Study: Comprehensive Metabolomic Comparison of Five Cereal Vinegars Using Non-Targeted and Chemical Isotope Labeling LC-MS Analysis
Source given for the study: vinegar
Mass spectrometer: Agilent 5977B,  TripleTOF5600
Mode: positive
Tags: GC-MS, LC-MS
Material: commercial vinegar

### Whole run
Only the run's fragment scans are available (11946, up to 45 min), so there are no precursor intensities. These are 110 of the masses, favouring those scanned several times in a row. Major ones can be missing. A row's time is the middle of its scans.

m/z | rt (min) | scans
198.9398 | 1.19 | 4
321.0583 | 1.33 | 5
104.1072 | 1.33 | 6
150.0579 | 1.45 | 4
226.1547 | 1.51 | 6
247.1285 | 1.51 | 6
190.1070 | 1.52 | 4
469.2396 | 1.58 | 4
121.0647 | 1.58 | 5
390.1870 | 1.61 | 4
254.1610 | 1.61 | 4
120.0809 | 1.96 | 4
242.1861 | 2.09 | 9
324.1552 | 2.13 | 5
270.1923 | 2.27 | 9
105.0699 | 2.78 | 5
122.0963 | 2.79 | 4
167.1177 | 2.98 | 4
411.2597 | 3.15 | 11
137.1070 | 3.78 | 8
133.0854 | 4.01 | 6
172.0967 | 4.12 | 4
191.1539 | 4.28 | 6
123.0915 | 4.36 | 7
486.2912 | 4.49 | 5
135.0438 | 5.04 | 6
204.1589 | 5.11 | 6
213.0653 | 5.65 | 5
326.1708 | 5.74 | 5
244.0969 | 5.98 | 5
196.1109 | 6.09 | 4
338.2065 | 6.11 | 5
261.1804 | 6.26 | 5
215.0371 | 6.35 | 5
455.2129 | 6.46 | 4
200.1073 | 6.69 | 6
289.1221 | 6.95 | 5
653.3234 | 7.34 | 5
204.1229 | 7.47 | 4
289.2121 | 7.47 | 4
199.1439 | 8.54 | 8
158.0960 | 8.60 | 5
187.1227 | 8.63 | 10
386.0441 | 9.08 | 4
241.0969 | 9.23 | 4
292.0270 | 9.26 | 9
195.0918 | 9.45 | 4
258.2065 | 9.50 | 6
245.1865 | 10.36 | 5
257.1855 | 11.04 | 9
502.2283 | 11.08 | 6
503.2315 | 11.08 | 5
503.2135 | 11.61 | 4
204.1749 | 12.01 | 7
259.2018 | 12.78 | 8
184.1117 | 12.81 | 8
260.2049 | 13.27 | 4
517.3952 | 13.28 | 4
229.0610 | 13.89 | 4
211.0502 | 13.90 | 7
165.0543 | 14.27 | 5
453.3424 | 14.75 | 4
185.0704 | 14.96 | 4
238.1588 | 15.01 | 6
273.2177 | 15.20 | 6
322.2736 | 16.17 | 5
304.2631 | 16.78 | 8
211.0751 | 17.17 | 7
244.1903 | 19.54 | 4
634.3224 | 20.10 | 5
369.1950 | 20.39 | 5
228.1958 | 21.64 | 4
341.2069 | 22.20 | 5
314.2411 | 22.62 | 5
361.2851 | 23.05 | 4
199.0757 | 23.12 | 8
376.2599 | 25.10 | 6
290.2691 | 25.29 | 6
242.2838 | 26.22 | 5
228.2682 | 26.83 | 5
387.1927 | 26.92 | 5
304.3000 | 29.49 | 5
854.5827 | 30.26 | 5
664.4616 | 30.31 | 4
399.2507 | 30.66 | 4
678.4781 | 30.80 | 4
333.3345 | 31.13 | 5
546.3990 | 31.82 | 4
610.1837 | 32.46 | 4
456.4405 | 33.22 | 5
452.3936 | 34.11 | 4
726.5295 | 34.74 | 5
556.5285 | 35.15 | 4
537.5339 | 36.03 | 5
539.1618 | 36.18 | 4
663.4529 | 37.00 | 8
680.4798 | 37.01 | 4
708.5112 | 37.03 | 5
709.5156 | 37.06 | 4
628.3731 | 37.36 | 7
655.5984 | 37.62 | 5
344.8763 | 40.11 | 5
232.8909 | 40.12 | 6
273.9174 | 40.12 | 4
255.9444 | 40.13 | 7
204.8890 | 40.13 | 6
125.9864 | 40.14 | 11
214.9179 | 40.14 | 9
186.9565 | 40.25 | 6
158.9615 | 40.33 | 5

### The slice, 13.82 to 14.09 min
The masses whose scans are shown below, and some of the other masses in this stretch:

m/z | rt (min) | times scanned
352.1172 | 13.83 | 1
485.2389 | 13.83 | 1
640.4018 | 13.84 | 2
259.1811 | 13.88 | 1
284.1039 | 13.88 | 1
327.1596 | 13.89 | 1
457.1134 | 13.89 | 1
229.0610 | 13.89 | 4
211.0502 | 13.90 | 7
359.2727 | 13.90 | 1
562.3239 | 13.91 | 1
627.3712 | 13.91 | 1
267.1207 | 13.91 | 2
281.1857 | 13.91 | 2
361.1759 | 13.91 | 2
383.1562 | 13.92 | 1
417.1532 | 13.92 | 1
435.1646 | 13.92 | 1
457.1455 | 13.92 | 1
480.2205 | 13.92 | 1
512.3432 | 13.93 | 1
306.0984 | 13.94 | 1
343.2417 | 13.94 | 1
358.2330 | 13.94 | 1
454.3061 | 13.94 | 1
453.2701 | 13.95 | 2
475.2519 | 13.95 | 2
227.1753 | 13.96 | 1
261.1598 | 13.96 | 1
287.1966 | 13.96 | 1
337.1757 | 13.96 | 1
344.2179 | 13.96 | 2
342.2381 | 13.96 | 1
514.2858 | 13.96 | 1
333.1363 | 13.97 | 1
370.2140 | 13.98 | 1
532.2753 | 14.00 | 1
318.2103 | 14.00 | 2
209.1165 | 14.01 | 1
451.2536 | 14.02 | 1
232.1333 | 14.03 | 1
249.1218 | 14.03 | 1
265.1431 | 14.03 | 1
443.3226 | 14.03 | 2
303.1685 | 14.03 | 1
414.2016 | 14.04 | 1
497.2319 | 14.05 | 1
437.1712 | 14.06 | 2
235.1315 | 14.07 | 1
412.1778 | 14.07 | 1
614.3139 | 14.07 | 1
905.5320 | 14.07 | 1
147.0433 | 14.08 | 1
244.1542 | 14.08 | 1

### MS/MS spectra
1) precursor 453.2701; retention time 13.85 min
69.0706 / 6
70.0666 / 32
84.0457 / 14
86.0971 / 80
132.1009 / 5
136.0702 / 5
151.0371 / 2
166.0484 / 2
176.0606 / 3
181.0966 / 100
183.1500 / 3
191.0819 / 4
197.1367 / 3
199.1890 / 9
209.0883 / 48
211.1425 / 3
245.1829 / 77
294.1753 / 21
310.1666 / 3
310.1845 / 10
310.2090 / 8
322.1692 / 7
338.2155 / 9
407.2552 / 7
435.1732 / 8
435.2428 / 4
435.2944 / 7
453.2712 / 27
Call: Likely formula C22H36N4O6 ([M+H]+, ion C22H37N4O6+).
Annotated peaks:
453.2712 = C22H37N4O6+ (precursor)
294.1753 = C19H22N2O+•
209.0883 = C5H13N4O5+
181.0966 = C9H13N2O2+
86.0971 = C5H12N+
84.0457 = C4H6NO+
69.0706 = C5H9+

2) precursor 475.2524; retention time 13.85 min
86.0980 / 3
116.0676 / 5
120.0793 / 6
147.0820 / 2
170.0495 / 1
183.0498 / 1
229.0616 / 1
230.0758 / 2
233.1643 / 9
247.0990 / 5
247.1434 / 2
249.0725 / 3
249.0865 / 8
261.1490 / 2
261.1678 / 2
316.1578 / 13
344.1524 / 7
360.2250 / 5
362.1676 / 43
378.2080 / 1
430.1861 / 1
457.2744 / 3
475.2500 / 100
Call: Comes out with scan 1, and together they fit one molecule, C22H36N4O6, as [M+H]+ there and [M+Na]+ here. The ion is then C22H36N4NaO6+.
Annotated peaks:
475.2500 = C22H36N4NaO6+ (precursor)
362.1676 = C16H25N3NaO5+
360.2250 = C18H31N3NaO3+
344.1524 = C19H22NO5+
261.1678 = C12H22N4NaO+
261.1490 = C16H21O3+
247.0990 = C15H11N4+
120.0793 = C6H11NNa+

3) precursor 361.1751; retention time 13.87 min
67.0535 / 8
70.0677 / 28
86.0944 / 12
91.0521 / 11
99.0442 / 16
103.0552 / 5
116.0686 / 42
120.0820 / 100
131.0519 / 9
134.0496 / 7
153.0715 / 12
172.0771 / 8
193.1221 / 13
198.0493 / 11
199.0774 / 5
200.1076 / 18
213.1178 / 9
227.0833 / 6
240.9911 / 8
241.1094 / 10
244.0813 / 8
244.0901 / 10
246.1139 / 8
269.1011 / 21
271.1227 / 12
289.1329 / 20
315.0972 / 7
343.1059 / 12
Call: Likely formula C19H24N2O5 ([M+H]+, ion C19H25N2O5+). Class: Carboxylic acids and derivatives. This scan alone may not settle the call.
Annotated peaks:
289.1329 = C19H17N2O+
271.1227 = C19H15N2+
246.1139 = C14H16NO3+
227.0833 = C13H11N2O2+
200.1076 = C13H14NO+
193.1221 = C12H17O2+
172.0771 = C11H10NO+
120.0820 = C8H10N+
103.0552 = C8H7+
99.0442 = C5H7O2+
67.0535 = C5H7+

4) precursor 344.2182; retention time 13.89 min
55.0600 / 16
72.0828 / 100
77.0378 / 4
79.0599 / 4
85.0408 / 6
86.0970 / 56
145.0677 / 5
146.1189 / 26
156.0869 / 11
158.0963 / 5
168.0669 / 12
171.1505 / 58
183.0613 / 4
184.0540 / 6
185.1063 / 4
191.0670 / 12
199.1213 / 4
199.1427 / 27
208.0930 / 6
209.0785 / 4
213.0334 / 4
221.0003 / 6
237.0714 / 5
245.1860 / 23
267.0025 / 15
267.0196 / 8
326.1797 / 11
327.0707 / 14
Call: Low-mass fragments fit 171.1505 C9H19N2O+, 146.1189 C7H16NO2+, 86.0970 C5H12N+, 85.0408 C3H5N2O+. Commonly read as 86.0970 (leucine or isoleucine immonium), though other structures fit. No confident formula. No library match.

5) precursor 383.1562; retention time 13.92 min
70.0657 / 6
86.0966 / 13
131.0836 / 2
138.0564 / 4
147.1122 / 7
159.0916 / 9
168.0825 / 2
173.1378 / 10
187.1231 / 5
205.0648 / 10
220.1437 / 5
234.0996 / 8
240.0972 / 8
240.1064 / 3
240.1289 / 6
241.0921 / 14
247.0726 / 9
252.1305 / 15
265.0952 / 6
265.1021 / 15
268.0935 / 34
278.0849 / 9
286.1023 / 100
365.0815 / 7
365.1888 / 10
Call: Comes out with scan 3, and the two masses fit one molecule, C19H24N2O5, as [M+H]+ there and [M+Na]+ here. From this scan alone: Low-mass fragments fit 159.0916 C10H11N2+, 147.1122 C6H15N2O2+, 86.0966 C5H12N+, 70.0657 C4H8N+. Ranked ion formulas (unconfirmed): C16H23N4O7+ 0.08. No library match.

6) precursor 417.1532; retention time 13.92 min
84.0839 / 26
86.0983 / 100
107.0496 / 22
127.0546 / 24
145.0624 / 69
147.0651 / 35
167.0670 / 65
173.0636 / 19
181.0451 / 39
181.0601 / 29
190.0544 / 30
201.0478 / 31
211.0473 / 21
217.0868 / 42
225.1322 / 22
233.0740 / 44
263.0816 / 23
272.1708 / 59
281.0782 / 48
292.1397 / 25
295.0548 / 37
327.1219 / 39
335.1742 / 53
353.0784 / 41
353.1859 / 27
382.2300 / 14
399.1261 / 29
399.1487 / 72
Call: Low-mass fragments fit 127.0546 C10H7+. No confident formula. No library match.

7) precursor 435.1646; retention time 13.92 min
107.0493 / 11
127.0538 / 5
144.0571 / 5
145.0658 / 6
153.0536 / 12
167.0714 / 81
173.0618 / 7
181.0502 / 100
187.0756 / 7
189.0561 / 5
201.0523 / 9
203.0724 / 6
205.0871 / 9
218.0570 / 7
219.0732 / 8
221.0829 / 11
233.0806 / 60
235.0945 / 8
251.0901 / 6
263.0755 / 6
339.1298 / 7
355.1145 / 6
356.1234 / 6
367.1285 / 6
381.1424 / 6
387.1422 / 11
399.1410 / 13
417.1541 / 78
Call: Likely formula C22H26O9 ([M+H]+, ion C22H27O9+). Class: Furanoid lignans.
Annotated peaks:
417.1541 = C22H25O8+ (loss of H2O)
387.1422 = C21H23O7+ (loss of CH4O2)
263.0755 = C10H15O8+
233.0806 = C13H13O4+
221.0829 = C12H13O4+
205.0871 = C12H13O3+
189.0561 = C11H9O3+
187.0756 = C12H11O2+
181.0502 = C9H9O4+
167.0714 = C9H11O3+
145.0658 = C10H9O+
127.0538 = C10H7+
107.0493 = C7H7O+
Possible structures for C22H26O9 [M+H]+ (probability):
Ciwujiatone, COc1cc(C(=O)C2COC(c3cc(OC)c(O)c(OC)c3)C2CO)cc(OC)c1O (0.45)
COc1cc(C2OCC3C2COC3(O)c2cc(OC)c(O)c(OC)c2)cc(OC)c1O (in silico) (0.03)
not listed (0.52)

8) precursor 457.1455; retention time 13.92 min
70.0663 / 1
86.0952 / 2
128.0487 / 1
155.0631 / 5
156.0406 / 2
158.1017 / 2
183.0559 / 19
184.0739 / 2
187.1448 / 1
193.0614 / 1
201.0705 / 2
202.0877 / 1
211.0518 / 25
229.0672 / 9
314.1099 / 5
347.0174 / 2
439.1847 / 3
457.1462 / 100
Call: Elutes with scan 7, and the two masses fit one molecule, C22H26O9, as [M+H]+ there and [M+Na]+ here. That would make the ion C22H26NaO9+.
Annotated peaks:
457.1462 = C22H26NaO9+ (precursor)
229.0672 = C8H14NaO6+
201.0705 = C16H9+

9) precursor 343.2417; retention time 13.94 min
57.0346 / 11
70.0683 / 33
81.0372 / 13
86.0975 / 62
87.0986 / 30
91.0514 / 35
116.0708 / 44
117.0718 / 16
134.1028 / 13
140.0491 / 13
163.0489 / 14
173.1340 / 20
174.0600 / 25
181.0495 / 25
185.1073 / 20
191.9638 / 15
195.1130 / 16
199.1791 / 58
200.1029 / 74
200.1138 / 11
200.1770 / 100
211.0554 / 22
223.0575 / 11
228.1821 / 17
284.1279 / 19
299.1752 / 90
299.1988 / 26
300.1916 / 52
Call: Ion formula probably C17H32N3O4+. What was isolated is the M+1 isotope of that ion.

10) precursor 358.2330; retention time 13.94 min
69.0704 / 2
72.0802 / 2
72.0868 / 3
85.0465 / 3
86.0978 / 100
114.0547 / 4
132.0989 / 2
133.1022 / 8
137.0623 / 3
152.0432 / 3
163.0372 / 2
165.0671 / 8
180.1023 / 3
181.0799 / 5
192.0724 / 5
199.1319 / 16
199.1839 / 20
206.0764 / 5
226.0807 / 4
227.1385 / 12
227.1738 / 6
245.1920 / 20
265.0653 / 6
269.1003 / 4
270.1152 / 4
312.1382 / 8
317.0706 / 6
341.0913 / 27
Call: Ion formula probably C17H32N3O5+.
Annotated peaks:
227.1385 = C11H19N2O3+
206.0764 = C6H12N3O5+
165.0671 = C8H9N2O2+
133.1022 = C10H13+
86.0978 = C5H12N+

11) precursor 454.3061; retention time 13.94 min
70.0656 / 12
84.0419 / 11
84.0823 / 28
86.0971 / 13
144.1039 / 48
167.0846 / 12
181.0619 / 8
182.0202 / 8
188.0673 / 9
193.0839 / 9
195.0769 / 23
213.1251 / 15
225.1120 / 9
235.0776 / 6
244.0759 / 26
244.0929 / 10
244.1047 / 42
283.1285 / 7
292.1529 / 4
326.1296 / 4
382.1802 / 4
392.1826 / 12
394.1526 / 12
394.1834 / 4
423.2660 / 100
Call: Losses from the precursor: CH5N to 423.2660. Low-mass fragments fit 86.0971 C5H12N+, 70.0656 C4H8N+. No confident formula. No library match.

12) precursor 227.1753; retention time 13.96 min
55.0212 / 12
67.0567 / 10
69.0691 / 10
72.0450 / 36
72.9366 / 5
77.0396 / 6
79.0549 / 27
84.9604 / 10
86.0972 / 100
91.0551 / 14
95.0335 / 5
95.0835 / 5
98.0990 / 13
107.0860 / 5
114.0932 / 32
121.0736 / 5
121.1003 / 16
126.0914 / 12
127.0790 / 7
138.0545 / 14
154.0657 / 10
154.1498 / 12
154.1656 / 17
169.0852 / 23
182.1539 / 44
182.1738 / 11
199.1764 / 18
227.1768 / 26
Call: Ion formula C12H23N2O2+; adduct and structure open. Class: Carboxylic acids and derivatives.
Annotated peaks:
227.1768 = C12H23N2O2+ (precursor)
182.1539 = C11H20NO+ (loss of CH3NO)
126.0914 = C7H12NO+
107.0860 = C8H11+
91.0551 = C7H7+
86.0972 = C5H12N+
79.0549 = C6H7+
77.0396 = C6H5+
72.0450 = C3H6NO+
69.0691 = C5H9+
Possible structures (probability):
Cyclo-(Leu-Ile), CCC(C)C1N=C(O)C(CC(C)C)N=C1O as [M+H]+ (0.18)
Leucylleucine, CC(C)CC(N)C(=O)NC(CC(C)C)C(=O)O as [M+H-H2O]+ (0.10)
not listed (0.72)

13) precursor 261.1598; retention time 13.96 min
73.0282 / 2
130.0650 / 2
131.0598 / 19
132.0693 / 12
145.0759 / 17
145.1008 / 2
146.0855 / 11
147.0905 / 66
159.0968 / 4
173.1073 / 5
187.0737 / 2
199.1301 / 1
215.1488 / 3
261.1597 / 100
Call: Low-mass fragments fit 173.1073 C11H13N2+, 145.0759 C9H9N2+. No confident formula. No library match.

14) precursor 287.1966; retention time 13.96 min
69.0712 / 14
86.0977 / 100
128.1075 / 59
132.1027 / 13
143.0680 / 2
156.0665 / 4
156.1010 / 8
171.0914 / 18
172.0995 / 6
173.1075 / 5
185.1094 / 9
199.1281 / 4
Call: Likely formula C14H26N2O4 ([M+H]+, ion C14H27N2O4+). Class: Carboxylic acids and derivatives.
Annotated peaks:
173.1075 = C11H13N2+
171.0914 = C11H11N2+
156.0665 = C7H10NO3+
132.1027 = C6H14NO2+
128.1075 = C7H14NO+
86.0977 = C5H12N+

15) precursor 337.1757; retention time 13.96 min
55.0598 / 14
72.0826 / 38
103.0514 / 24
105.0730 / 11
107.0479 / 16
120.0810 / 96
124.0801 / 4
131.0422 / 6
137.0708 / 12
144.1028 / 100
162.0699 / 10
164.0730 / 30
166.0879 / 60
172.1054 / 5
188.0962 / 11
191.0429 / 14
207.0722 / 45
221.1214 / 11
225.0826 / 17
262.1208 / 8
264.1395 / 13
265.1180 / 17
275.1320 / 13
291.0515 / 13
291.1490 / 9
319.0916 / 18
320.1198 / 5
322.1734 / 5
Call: Low-mass fragments fit 144.1028 C7H14NO2+, 120.0810 C8H10N+. Commonly read as 120.0810 (phenylalanine immonium), though other structures fit. No confident formula. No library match.

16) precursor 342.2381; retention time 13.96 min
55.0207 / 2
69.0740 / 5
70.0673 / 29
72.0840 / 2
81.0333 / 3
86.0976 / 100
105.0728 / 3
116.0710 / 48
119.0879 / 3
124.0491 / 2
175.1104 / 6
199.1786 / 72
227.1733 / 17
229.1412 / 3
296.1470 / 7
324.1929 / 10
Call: Low-mass fragments fit 116.0710 C5H10NO2+, 86.0976 C5H12N+. Commonly read as 86.0976 (leucine or isoleucine immonium), though other structures fit. No confident formula. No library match.

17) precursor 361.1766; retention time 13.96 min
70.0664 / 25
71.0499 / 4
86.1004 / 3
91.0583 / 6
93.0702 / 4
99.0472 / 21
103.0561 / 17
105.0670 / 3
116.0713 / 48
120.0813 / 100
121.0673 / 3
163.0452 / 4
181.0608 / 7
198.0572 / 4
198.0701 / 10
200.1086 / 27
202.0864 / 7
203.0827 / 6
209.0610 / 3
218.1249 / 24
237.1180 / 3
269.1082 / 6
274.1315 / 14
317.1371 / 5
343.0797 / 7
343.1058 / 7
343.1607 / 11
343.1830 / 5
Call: Likely formula C19H24N2O5 ([M+H]+, ion C19H25N2O5+). Class: Carboxylic acids and derivatives.
Annotated peaks:
317.1371 = C18H21O5+ (loss of CH4N2)
274.1315 = C15H18N2O3+•
203.0827 = C11H11N2O2+
202.0864 = C12H12NO2+
200.1086 = C13H14NO+
181.0608 = C8H9N2O3+
120.0813 = C8H10N+
116.0713 = C5H10NO2+
70.0664 = C4H8N+

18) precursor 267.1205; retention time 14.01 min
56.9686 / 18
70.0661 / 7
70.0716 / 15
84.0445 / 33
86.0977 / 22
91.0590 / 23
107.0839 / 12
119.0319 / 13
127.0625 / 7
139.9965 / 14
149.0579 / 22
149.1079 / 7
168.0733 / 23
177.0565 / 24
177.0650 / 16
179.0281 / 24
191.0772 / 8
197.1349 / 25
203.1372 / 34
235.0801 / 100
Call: Low-mass fragments fit 84.0445 C4H6NO+, 70.0661 C4H8N+. Commonly read as 84.0445 (glutamate or glutamine fragment), though other structures fit. No confident formula. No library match.

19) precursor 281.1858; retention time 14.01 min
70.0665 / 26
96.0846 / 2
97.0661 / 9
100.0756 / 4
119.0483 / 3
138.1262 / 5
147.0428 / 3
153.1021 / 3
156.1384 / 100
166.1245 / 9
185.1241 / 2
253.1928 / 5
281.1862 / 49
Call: Likely formula C15H24N2O3 ([M+H]+, ion C15H25N2O3+). Class: Carboxylic acids and derivatives.
Annotated peaks:
281.1862 = C15H25N2O3+ (precursor)
253.1928 = C14H25N2O2+ (loss of CO)
156.1384 = C9H18NO+
97.0661 = C6H9O+

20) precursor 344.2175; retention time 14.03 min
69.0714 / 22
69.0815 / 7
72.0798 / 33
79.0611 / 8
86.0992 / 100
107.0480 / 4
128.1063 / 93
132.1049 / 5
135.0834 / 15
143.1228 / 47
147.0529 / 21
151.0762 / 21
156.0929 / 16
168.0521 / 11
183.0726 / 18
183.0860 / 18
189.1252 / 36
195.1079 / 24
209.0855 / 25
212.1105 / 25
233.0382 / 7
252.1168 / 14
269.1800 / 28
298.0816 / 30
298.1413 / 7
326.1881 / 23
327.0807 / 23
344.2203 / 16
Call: Ion formula probably C16H30N3O5+.

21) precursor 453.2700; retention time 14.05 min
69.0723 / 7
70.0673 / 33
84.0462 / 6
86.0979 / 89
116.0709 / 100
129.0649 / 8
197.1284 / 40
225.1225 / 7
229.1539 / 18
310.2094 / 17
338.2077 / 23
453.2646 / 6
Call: Likely formula C22H36N4O6 ([M+H]+, ion C22H37N4O6+).
Annotated peaks:
338.2077 = C17H28N3O4+
229.1539 = C11H21N2O3+
225.1225 = C11H17N2O3+
197.1284 = C10H17N2O2+
116.0709 = C5H10NO2+

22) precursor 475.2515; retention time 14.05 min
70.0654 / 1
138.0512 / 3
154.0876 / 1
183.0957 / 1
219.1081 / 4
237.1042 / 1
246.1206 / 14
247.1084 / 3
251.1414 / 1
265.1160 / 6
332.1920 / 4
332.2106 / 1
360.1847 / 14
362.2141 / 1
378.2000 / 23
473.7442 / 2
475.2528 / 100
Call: This mass peaks at the same time as that of scan 1, and the two masses fit one molecule, C22H36N4O6, as [M+H]+ there and [M+Na]+ here. That would make the ion C22H36N4NaO6+.
Annotated peaks:
475.2528 = C22H36N4NaO6+ (precursor)
378.2000 = C17H29N3NaO5+ (loss of C5H7NO)
246.1206 = C11H17N3NaO2+

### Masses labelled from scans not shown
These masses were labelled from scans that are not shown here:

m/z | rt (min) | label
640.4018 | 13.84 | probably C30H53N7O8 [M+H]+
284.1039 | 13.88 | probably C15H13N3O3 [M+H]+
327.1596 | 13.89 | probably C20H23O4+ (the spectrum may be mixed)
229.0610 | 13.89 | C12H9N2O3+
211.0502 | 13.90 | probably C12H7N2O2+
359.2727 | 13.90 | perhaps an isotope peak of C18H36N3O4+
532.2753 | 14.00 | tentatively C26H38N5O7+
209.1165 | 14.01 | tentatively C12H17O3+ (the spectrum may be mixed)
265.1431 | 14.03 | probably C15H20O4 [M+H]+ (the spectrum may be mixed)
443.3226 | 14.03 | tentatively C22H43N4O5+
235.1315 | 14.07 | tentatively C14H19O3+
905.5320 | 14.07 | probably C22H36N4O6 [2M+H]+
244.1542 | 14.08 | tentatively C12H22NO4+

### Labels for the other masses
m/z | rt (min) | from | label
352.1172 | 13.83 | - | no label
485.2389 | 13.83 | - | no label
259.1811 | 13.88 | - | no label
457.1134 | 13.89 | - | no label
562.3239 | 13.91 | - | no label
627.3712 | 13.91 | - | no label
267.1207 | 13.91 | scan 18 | no label
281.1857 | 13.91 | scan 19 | probably C15H24N2O3 [M+H]+
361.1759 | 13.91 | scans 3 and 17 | probably C19H24N2O5 [M+H]+
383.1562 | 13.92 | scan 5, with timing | probably [M+Na]+ of the molecule that gives 361.1759 (C19H24N2O5)
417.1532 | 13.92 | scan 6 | no label
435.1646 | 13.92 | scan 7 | probably C22H26O9 [M+H]+
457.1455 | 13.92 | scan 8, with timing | probably [M+Na]+ of the molecule that gives 435.1646 (C22H26O9)
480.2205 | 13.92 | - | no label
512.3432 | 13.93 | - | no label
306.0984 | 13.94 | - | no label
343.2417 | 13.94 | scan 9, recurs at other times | perhaps an isotope peak of C17H32N3O4+ (perhaps background, or a peak's tail)
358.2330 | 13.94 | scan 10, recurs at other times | tentatively C17H32N3O5+ (perhaps background, or a peak's tail)
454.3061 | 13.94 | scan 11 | no label
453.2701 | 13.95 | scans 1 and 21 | probably C22H36N4O6 [M+H]+
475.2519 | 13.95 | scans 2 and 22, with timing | probably [M+Na]+ of the molecule that gives 453.2701 (C22H36N4O6)
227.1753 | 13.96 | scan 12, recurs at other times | C12H23N2O2+ (perhaps background, or a peak's tail)
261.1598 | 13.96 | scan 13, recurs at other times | no label (perhaps background, or a peak's tail)
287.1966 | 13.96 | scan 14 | probably C14H26N2O4 [M+H]+
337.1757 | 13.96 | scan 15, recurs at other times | no label (perhaps background, or a peak's tail)
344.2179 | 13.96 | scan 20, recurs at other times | tentatively C16H30N3O5+ (perhaps background, or a peak's tail)
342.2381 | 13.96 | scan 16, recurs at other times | no label (perhaps background, or a peak's tail)
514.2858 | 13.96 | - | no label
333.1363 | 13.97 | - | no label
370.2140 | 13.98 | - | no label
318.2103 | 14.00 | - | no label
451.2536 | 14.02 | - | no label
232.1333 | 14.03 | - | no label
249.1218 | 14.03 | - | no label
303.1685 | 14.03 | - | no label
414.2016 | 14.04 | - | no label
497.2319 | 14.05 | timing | probably [M+2Na-H]+ of the molecule that gives 905.5320 (C22H36N4O6)
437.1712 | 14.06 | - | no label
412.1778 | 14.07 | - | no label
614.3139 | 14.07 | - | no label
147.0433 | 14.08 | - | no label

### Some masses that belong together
- At 13.91 min, 2 masses probably come from one molecule, C19H24N2O5: 361.1759 [M+H]+ and 383.1562 [M+Na]+.
- At 13.92 min, 2 masses probably come from one molecule, C22H26O9: 435.1646 [M+H]+ and 457.1455 [M+Na]+.
- At 13.95 min, 2 masses probably come from one molecule, C22H36N4O6: 453.2701 [M+H]+ and 475.2519 [M+Na]+.
- At 14.07 min, 2 masses probably come from one molecule, C22H36N4O6: 905.5320 [2M+H]+ and 497.2319 [M+2Na-H]+.